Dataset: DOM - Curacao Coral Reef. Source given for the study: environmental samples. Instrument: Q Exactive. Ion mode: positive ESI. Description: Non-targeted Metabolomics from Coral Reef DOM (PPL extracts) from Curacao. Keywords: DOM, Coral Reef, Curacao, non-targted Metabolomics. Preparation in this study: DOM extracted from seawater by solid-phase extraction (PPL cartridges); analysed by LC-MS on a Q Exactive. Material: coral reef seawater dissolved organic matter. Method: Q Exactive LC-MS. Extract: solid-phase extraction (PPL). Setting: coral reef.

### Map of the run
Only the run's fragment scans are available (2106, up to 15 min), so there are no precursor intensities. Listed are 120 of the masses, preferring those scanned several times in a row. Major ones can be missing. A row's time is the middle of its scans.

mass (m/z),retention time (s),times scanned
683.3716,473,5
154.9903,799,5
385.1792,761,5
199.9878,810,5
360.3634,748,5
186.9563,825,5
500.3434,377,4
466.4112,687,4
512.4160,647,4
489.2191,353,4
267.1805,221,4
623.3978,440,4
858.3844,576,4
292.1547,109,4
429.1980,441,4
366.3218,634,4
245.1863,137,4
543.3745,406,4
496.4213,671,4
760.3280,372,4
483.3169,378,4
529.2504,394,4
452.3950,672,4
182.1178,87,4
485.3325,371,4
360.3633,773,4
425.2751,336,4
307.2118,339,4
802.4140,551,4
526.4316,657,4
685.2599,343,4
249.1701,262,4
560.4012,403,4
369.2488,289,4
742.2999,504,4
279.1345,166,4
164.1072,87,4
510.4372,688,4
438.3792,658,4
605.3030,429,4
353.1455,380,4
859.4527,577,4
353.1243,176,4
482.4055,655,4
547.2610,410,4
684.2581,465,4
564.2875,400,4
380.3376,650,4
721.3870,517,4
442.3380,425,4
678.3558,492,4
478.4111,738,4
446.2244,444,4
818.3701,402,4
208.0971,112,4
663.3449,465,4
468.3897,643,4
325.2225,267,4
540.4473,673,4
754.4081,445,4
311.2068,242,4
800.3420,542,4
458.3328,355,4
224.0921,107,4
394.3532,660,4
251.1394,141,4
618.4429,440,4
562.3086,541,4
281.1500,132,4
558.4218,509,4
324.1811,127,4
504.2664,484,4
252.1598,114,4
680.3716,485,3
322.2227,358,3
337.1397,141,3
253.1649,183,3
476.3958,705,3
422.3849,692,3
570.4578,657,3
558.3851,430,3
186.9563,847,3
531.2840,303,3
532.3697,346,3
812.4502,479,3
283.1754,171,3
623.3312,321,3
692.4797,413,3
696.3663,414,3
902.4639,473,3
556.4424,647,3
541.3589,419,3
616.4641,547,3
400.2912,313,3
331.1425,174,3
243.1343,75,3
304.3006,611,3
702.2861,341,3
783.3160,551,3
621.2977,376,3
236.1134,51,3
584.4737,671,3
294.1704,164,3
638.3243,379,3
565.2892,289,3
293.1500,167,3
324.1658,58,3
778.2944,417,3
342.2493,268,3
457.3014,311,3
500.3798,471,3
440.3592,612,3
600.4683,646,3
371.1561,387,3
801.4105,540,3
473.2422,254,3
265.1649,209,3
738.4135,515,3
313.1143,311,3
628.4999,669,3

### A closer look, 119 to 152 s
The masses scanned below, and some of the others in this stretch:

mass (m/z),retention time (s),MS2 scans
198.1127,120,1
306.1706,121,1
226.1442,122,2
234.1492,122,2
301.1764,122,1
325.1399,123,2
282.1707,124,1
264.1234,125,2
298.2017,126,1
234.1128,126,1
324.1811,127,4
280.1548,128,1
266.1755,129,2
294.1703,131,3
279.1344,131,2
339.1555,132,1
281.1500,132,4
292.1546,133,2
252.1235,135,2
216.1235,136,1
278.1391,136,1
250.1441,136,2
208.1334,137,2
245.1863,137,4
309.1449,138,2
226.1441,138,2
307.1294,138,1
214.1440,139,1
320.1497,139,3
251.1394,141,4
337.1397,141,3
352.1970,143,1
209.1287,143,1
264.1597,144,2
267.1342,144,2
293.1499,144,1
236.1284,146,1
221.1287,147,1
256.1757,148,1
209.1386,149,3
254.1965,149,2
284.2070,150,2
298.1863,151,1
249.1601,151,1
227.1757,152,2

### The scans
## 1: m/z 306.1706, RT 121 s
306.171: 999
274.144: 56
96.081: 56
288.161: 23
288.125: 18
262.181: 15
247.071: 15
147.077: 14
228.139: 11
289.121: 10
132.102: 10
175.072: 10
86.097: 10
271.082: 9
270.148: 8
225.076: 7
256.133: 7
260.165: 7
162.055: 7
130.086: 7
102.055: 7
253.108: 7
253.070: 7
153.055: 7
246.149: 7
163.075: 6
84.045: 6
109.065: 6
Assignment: The ion is C17H24NO4+. Estimated probability 0.99.
Peak formulas, by exact mass: 84.045 = C4H6NO+ | 86.097 = C5H12N+ | 96.081 = C6H10N+ | 102.055 = C4H8NO2+ | 109.065 = C7H9O+ | 130.086 = C6H12NO2+ | 132.102 = C6H14NO2+ | 153.055 = C8H9O3+ | 162.055 = C9H8NO2+ | 163.075 = C10H11O2+ | 228.139 = C15H18NO+ | 246.149 = C15H20NO2+ | 256.133 = C16H18NO2+ | 260.165 = C16H22NO2+ | 262.181 = C16H24NO2+ | 270.148 = C17H20NO2+ | 274.144 = C16H20NO3+ | 288.161 = C17H22NO3+ | 306.171 = C17H24NO4+ (precursor)

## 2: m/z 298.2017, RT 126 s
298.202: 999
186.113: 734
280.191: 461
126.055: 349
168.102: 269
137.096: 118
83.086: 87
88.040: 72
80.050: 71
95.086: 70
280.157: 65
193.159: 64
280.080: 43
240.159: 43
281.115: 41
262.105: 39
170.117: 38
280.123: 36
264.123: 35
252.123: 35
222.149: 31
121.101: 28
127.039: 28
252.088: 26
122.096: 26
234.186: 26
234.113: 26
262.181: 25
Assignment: The ion is C16H28NO4+. Estimated probability 1.00.
Peak formulas, by exact mass: 80.050 = C5H6N+ | 83.086 = C6H11+ | 88.040 = C3H6NO2+ | 95.086 = C7H11+ | 126.055 = C6H8NO2+ | 137.096 = C9H13O+ | 168.102 = C9H14NO2+ | 170.117 = C9H16NO2+ | 186.113 = C9H16NO3+ | 193.159 = C13H21O+ | 222.149 = C13H20NO2+ | 240.159 = C13H22NO3+ | 280.191 = C16H26NO3+ | 298.202 = C16H28NO4+ (precursor)

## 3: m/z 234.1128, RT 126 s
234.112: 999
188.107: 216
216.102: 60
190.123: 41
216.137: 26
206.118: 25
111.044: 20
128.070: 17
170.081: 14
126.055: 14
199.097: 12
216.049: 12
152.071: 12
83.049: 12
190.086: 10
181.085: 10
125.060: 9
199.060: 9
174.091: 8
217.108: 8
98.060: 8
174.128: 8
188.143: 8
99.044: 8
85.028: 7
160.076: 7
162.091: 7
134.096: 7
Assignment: The ion is C13H16NO3+. Estimated probability 1.00.
Peak formulas, by exact mass: 83.049 = C5H7O+ | 111.044 = C6H7O2+ | 125.060 = C7H9O2+ | 126.055 = C6H8NO2+ | 128.070 = C6H10NO2+ | 152.071 = C8H10NO2+ | 170.081 = C8H12NO3+ | 181.085 = C10H13O3+ | 188.107 = C12H14NO+ | 190.086 = C11H12NO2+ | 190.123 = C12H16NO+ | 206.118 = C12H16NO2+ | 216.102 = C13H14NO2+ | 234.112 = C13H16NO3+ (precursor)

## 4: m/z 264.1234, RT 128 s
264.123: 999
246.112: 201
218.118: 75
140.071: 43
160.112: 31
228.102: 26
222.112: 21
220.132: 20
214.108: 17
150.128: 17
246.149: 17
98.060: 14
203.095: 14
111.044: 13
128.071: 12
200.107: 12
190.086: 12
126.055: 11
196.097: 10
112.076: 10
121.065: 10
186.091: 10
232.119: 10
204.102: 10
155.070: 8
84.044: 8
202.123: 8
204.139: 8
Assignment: The ion is C14H18NO4+. Estimated probability 1.00.
Peak formulas, by exact mass: 84.044 = C4H6NO+ | 98.060 = C5H8NO+ | 111.044 = C6H7O2+ | 112.076 = C6H10NO+ | 121.065 = C8H9O+ | 126.055 = C6H8NO2+ | 128.071 = C6H10NO2+ | 140.071 = C7H10NO2+ | 150.128 = C10H16N+ | 155.070 = C8H11O3+ | 160.112 = C11H14N+ | 186.091 = C12H12NO+ | 190.086 = C11H12NO2+ | 196.097 = C10H14NO3+ | 200.107 = C13H14NO+ | 204.102 = C12H14NO2+ | 214.108 = C10H16NO4+ | 218.118 = C13H16NO2+ | 222.112 = C12H16NO3+ | 228.102 = C14H14NO2+ | 246.112 = C14H16NO3+ | 264.123 = C14H18NO4+ (precursor)

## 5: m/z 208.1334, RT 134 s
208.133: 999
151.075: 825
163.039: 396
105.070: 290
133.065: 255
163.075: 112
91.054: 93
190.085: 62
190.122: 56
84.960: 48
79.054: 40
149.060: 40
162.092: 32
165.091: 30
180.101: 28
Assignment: The ion is C12H18NO2+. Estimated probability 0.99.
Peak formulas, by exact mass: 79.054 = C6H7+ | 91.054 = C7H7+ | 105.070 = C8H9+ | 133.065 = C9H9O+ | 149.060 = C9H9O2+ | 151.075 = C9H11O2+ | 163.075 = C10H11O2+ | 190.122 = C12H16NO+ | 208.133 = C12H18NO2+ (precursor)

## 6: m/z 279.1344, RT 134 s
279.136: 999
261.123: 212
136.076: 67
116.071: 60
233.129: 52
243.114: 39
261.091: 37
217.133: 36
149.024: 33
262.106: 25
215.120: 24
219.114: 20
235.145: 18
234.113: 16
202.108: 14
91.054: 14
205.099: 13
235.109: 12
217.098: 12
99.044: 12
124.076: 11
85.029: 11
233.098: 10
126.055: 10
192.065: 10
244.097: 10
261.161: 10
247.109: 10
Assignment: The ion is C14H19N2O4+. Estimated probability 0.99.
Peak formulas, by exact mass: 85.029 = C4H5O2+ | 91.054 = C7H7+ | 99.044 = C5H7O2+ | 116.071 = C5H10NO2+ | 124.076 = C7H10NO+ | 126.055 = C6H8NO2+ | 136.076 = C8H10NO+ | 149.024 = C8H5O3+ | 192.065 = C10H10NO3+ | 202.108 = C9H16NO4+ | 217.098 = C12H13N2O2+ | 217.133 = C13H17N2O+ | 233.129 = C13H17N2O2+ | 234.113 = C13H16NO3+ | 235.109 = C12H15N2O3+ | 235.145 = C13H19N2O2+ | 243.114 = C14H15N2O2+ | 244.097 = C14H14NO3+ | 247.109 = C13H15N2O3+ | 261.123 = C14H17N2O3+ | 279.136 = C14H19N2O4+ (precursor)

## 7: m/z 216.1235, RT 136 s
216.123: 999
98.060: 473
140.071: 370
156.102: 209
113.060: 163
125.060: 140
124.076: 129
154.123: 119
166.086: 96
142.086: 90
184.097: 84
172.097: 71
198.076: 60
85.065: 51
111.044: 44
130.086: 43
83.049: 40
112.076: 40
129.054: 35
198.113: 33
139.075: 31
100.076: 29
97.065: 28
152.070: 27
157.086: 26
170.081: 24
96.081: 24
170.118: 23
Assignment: The ion is C10H18NO4+. Estimated probability 1.00.
Peak formulas, by exact mass: 83.049 = C5H7O+ | 85.065 = C5H9O+ | 96.081 = C6H10N+ | 97.065 = C6H9O+ | 98.060 = C5H8NO+ | 100.076 = C5H10NO+ | 111.044 = C6H7O2+ | 112.076 = C6H10NO+ | 113.060 = C6H9O2+ | 124.076 = C7H10NO+ | 125.060 = C7H9O2+ | 129.054 = C6H9O3+ | 130.086 = C6H12NO2+ | 139.075 = C8H11O2+ | 140.071 = C7H10NO2+ | 142.086 = C7H12NO2+ | 152.070 = C8H10NO2+ | 154.123 = C9H16NO+ | 156.102 = C8H14NO2+ | 157.086 = C8H13O3+ | 166.086 = C9H12NO2+ | 170.081 = C8H12NO3+ | 170.118 = C9H16NO2+ | 172.097 = C8H14NO3+ | 184.097 = C9H14NO3+ | 198.113 = C10H16NO3+ | 216.123 = C10H18NO4+ (precursor)

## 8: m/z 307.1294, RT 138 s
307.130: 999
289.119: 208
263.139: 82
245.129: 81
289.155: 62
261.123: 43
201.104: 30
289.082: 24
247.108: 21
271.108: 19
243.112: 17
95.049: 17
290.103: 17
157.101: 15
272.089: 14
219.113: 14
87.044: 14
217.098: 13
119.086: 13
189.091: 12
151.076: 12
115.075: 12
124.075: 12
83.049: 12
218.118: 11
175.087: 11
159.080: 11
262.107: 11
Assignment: The ion is C15H19N2O5+. Estimated probability 1.00.
Peak formulas, by exact mass: 83.049 = C5H7O+ | 87.044 = C4H7O2+ | 95.049 = C6H7O+ | 115.075 = C6H11O2+ | 119.086 = C9H11+ | 124.075 = C7H10NO+ | 151.076 = C9H11O2+ | 157.101 = C12H13+ | 159.080 = C11H11O+ | 175.087 = C10H11N2O+ | 189.091 = C12H13O2+ | 217.098 = C12H13N2O2+ | 218.118 = C13H16NO2+ | 219.113 = C12H15N2O2+ | 243.112 = C14H15N2O2+ | 245.129 = C14H17N2O2+ | 247.108 = C13H15N2O3+ | 261.123 = C14H17N2O3+ | 262.107 = C14H16NO4+ | 263.139 = C14H19N2O3+ | 271.108 = C15H15N2O3+ | 289.119 = C15H17N2O4+ | 290.103 = C15H16NO5+ | 307.130 = C15H19N2O5+ (precursor)

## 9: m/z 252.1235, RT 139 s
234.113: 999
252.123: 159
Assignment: C13H18NO4+; most likely C13H17NO4 as [M+H]+. No structure assigned. Estimated probability 0.96.
Peak formulas, by exact mass: 234.113 = C13H16NO3+ | 252.123 = C13H18NO4+ (precursor)

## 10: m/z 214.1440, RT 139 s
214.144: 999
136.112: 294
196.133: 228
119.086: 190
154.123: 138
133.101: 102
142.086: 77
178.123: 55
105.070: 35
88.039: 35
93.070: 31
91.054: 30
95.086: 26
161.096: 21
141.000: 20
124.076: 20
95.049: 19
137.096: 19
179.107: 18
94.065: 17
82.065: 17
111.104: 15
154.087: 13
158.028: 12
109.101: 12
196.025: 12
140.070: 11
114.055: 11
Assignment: The ion is C11H20NO3+. Estimated probability 1.00.
Peak formulas, by exact mass: 82.065 = C5H8N+ | 88.039 = C3H6NO2+ | 91.054 = C7H7+ | 93.070 = C7H9+ | 94.065 = C6H8N+ | 95.049 = C6H7O+ | 95.086 = C7H11+ | 105.070 = C8H9+ | 109.101 = C8H13+ | 119.086 = C9H11+ | 124.076 = C7H10NO+ | 133.101 = C10H13+ | 136.112 = C9H14N+ | 137.096 = C9H13O+ | 142.086 = C7H12NO2+ | 154.087 = C8H12NO2+ | 154.123 = C9H16NO+ | 161.096 = C11H13O+ | 178.123 = C11H16NO+ | 179.107 = C11H15O2+ | 196.133 = C11H18NO2+ | 214.144 = C11H20NO3+ (precursor)

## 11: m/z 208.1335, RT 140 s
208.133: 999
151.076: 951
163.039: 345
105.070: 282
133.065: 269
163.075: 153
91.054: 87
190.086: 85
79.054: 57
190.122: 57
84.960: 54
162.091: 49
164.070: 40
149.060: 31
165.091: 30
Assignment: The ion is C12H18NO2+. Estimated probability 0.99.
Peak formulas, by exact mass: 79.054 = C6H7+ | 91.054 = C7H7+ | 105.070 = C8H9+ | 133.065 = C9H9O+ | 151.076 = C9H11O2+ | 162.091 = C10H12NO+ | 163.075 = C10H11O2+ | 164.070 = C9H10NO2+ | 190.122 = C12H16NO+ | 208.133 = C12H18NO2+ (precursor)

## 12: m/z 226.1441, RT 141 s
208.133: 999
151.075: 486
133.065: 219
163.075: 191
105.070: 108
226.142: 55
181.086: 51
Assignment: C12H20NO3+; most likely C12H19NO3 as [M+H]+. No structure assigned. Estimated probability 0.99.
Peak formulas, by exact mass: 105.070 = C8H9+ | 133.065 = C9H9O+ | 151.075 = C9H11O2+ | 163.075 = C10H11O2+ | 181.086 = C10H13O3+ | 208.133 = C12H18NO2+ | 226.142 = C12H20NO3+ (precursor)

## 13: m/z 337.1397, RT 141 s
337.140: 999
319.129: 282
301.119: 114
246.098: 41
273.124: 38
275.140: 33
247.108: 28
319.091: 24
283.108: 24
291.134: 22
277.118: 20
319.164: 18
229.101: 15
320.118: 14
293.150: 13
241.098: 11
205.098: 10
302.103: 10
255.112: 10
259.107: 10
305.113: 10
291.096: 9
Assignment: C16H21N2O6+; most likely C16H20N2O6 as [M+H]+. No structure assigned. Estimated probability 0.77.
Peak formulas, by exact mass: 246.098 = C10H16NO6+ | 247.108 = C13H15N2O3+ | 273.124 = C15H17N2O3+ | 275.140 = C15H19N2O3+ | 277.118 = C14H17N2O4+ | 283.108 = C16H15N2O3+ | 291.134 = C15H19N2O4+ | 293.150 = C15H21N2O4+ | 301.119 = C16H17N2O4+ | 319.129 = C16H19N2O5+ | 337.140 = C16H21N2O6+ (precursor)

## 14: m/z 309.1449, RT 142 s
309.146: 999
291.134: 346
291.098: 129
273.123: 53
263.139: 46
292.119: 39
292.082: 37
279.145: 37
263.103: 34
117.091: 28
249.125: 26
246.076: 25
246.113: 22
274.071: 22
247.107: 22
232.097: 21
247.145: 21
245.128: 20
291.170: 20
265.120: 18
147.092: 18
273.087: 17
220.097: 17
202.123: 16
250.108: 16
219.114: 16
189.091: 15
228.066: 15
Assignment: The ion is C15H21N2O5+. Estimated probability 0.99.
Peak formulas, by exact mass: 117.091 = C6H13O2+ | 147.092 = C9H11N2+ | 189.091 = C12H13O2+ | 202.123 = C13H16NO+ | 220.097 = C12H14NO3+ | 228.066 = C13H10NO3+ | 232.097 = C13H14NO3+ | 245.128 = C14H17N2O2+ | 246.076 = C13H12NO4+ | 246.113 = C14H16NO3+ | 247.107 = C13H15N2O3+ | 247.145 = C14H19N2O2+ | 250.108 = C13H16NO4+ | 263.103 = C13H15N2O4+ | 263.139 = C14H19N2O3+ | 265.120 = C13H17N2O4+ | 273.123 = C15H17N2O3+ | 291.134 = C15H19N2O4+ | 292.119 = C15H18NO5+ | 309.146 = C15H21N2O5+ (precursor)

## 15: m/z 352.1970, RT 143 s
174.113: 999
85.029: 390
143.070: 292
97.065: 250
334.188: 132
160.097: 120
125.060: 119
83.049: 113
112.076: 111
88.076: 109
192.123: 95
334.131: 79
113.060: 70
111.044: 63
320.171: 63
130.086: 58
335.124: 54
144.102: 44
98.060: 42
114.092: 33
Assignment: Best ion formula, uncertain: C15H30NO8+. Estimated probability 0.90.
Peak formulas, by exact mass: 83.049 = C5H7O+ | 85.029 = C4H5O2+ | 88.076 = C4H10NO+ | 97.065 = C6H9O+ | 98.060 = C5H8NO+ | 111.044 = C6H7O2+ | 112.076 = C6H10NO+ | 113.060 = C6H9O2+ | 125.060 = C7H9O2+ | 130.086 = C6H12NO2+ | 143.070 = C7H11O3+ | 144.102 = C7H14NO2+ | 160.097 = C7H14NO3+ | 174.113 = C8H16NO3+ | 192.123 = C8H18NO4+ | 320.171 = C14H26NO7+

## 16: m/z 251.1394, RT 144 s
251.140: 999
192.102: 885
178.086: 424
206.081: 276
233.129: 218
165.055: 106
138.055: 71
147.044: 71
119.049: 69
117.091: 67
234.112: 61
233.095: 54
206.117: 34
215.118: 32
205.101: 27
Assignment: The ion is C13H19N2O3+. Estimated probability 1.00.
Peak formulas, by exact mass: 117.091 = C6H13O2+ | 119.049 = C8H7O+ | 138.055 = C7H8NO2+ | 147.044 = C9H7O2+ | 165.055 = C9H9O3+ | 178.086 = C10H12NO2+ | 192.102 = C11H14NO2+ | 206.081 = C11H12NO3+ | 233.129 = C13H17N2O2+ | 234.112 = C13H16NO3+ | 251.140 = C13H19N2O3+ (precursor)

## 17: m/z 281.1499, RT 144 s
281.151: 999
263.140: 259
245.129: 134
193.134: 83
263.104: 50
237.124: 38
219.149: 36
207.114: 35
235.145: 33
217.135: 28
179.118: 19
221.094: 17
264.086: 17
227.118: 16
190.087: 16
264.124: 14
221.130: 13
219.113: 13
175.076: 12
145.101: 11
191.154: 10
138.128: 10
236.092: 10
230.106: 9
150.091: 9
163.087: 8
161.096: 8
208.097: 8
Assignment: The ion is C14H21N2O4+. Estimated probability 0.97.
Peak formulas, by exact mass: 145.101 = C11H13+ | 175.076 = C11H11O2+ | 179.118 = C10H15N2O+ | 190.087 = C11H12NO2+ | 191.154 = C12H19N2+ | 193.134 = C11H17N2O+ | 219.113 = C12H15N2O2+ | 219.149 = C13H19N2O+ | 221.130 = C12H17N2O2+ | 227.118 = C14H15N2O+ | 235.145 = C13H19N2O2+ | 237.124 = C12H17N2O3+ | 245.129 = C14H17N2O2+ | 263.140 = C14H19N2O3+ | 264.124 = C14H18NO4+ | 281.151 = C14H21N2O4+ (precursor)

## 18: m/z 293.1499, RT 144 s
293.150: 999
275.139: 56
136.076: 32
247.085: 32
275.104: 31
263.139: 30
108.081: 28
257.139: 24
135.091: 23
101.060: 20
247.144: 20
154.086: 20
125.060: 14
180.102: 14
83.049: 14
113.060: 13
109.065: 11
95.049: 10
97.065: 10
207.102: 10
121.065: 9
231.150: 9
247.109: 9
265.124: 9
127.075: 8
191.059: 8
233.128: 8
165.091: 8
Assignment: The ion is C15H21N2O4+. Estimated probability 0.91.
Peak formulas, by exact mass: 83.049 = C5H7O+ | 95.049 = C6H7O+ | 97.065 = C6H9O+ | 101.060 = C5H9O2+ | 108.081 = C7H10N+ | 109.065 = C7H9O+ | 113.060 = C6H9O2+ | 121.065 = C8H9O+ | 125.060 = C7H9O2+ | 127.075 = C7H11O2+ | 135.091 = C8H11N2+ | 136.076 = C8H10NO+ | 154.086 = C8H12NO2+ | 165.091 = C10H13O2+ | 180.102 = C10H14NO2+ | 191.059 = C10H9NO3+• | 207.102 = C12H15O3+ | 233.128 = C13H17N2O2+ | 247.085 = C13H13NO4+• | 247.144 = C14H19N2O2+ | 263.139 = C14H19N2O3+ | 275.139 = C15H19N2O3+ | 293.150 = C15H21N2O4+ (precursor)

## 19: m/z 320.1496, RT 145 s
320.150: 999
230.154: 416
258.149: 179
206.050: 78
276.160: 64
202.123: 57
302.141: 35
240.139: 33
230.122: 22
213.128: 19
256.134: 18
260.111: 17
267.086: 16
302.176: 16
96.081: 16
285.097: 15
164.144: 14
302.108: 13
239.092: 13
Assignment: C17H22NO5+; most likely C17H21NO5 as [M+H]+. No structure assigned. Estimated probability 0.86.
Peak formulas, by exact mass: 202.123 = C13H16NO+ | 213.128 = C15H17O+ | 230.154 = C15H20NO+ | 240.139 = C16H18NO+ | 256.134 = C16H18NO2+ | 258.149 = C16H20NO2+ | 276.160 = C16H22NO3+ | 320.150 = C17H22NO5+ (precursor)

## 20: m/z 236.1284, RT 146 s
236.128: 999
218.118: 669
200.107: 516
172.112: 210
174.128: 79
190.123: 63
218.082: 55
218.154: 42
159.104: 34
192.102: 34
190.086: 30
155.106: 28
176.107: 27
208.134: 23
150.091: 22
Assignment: C13H18NO3+; most likely C13H17NO3 as [M+H]+. No structure assigned. Estimated probability 0.92.
Peak formulas, by exact mass: 155.106 = C9H15O2+ | 172.112 = C12H14N+ | 174.128 = C12H16N+ | 176.107 = C11H14NO+ | 190.086 = C11H12NO2+ | 190.123 = C12H16NO+ | 192.102 = C11H14NO2+ | 200.107 = C13H14NO+ | 218.118 = C13H16NO2+ | 236.128 = C13H18NO3+ (precursor)
Structure candidates for C13H17NO3 [M+H]+, most likely first: 0.08 Virosine B, O=C1C=C2CC3C(O)CC2(O1)C1CCCCN31 | 0.04 O=C1C=C2CC(O)C3CC2(O1)C1CCCCN31 | 0.88 not listed

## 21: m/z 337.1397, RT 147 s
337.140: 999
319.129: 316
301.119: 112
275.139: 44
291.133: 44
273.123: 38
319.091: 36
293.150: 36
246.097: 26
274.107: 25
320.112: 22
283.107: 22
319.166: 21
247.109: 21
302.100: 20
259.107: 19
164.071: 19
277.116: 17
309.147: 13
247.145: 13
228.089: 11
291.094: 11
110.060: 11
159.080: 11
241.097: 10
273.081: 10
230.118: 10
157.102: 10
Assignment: C16H21N2O6+; most likely C16H20N2O6 as [M+H]+. No structure assigned. Estimated probability 0.77.
Peak formulas, by exact mass: 164.071 = C9H10NO2+ | 246.097 = C10H16NO6+ | 247.109 = C13H15N2O3+ | 247.145 = C14H19N2O2+ | 259.107 = C14H15N2O3+ | 273.123 = C15H17N2O3+ | 274.107 = C15H16NO4+ | 275.139 = C15H19N2O3+ | 283.107 = C16H15N2O3+ | 293.150 = C15H21N2O4+ | 301.119 = C16H17N2O4+ | 319.129 = C16H19N2O5+ | 320.112 = C16H18NO6+ | 337.140 = C16H21N2O6+ (precursor)

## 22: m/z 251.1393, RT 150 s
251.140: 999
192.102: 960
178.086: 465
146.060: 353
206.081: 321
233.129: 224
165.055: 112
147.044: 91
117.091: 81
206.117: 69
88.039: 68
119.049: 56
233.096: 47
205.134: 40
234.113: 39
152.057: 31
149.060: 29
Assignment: The ion is C13H19N2O3+. Estimated probability 1.00.
Peak formulas, by exact mass: 88.039 = C3H6NO2+ | 117.091 = C6H13O2+ | 119.049 = C8H7O+ | 146.060 = C9H8NO+ | 147.044 = C9H7O2+ | 165.055 = C9H9O3+ | 178.086 = C10H12NO2+ | 192.102 = C11H14NO2+ | 205.134 = C12H17N2O+ | 206.081 = C11H12NO3+ | 206.117 = C12H16NO2+ | 233.129 = C13H17N2O2+ | 234.113 = C13H16NO3+ | 251.140 = C13H19N2O3+ (precursor)

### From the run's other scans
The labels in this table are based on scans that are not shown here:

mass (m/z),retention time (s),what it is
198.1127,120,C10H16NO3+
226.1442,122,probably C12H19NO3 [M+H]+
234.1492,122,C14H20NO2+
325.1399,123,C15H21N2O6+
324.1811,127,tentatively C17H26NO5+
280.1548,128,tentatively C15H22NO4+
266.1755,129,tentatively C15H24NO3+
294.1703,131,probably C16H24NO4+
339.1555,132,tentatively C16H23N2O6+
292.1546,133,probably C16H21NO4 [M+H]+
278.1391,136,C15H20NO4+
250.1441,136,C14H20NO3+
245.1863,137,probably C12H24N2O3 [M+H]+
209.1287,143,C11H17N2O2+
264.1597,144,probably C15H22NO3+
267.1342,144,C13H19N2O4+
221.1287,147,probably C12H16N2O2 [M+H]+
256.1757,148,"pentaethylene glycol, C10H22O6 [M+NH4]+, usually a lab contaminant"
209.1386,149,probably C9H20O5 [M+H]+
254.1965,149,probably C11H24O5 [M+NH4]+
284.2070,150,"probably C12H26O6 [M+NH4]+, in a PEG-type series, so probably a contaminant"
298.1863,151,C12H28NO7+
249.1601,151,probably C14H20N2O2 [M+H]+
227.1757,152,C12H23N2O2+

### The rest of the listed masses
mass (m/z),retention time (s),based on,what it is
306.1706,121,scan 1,C17H24NO4+
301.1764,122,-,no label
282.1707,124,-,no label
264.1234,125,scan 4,C14H18NO4+
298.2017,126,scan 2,C16H28NO4+
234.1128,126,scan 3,C13H16NO3+
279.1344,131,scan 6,C14H19N2O4+
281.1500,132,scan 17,C14H21N2O4+
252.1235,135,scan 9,probably C13H17NO4 [M+H]+
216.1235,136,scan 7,C10H18NO4+
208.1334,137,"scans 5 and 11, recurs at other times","C12H18NO2+ (perhaps background, or a peak's tail)"
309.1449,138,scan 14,C15H21N2O5+
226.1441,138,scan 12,probably C12H19NO3 [M+H]+
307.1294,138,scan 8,C15H19N2O5+
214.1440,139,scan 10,C11H20NO3+
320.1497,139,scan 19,probably C17H21NO5 [M+H]+
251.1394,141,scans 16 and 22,C13H19N2O3+
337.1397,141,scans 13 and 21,probably C16H20N2O6 [M+H]+
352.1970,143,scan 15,tentatively C15H30NO8+
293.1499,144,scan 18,C15H21N2O4+
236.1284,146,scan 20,probably C13H17NO3 [M+H]+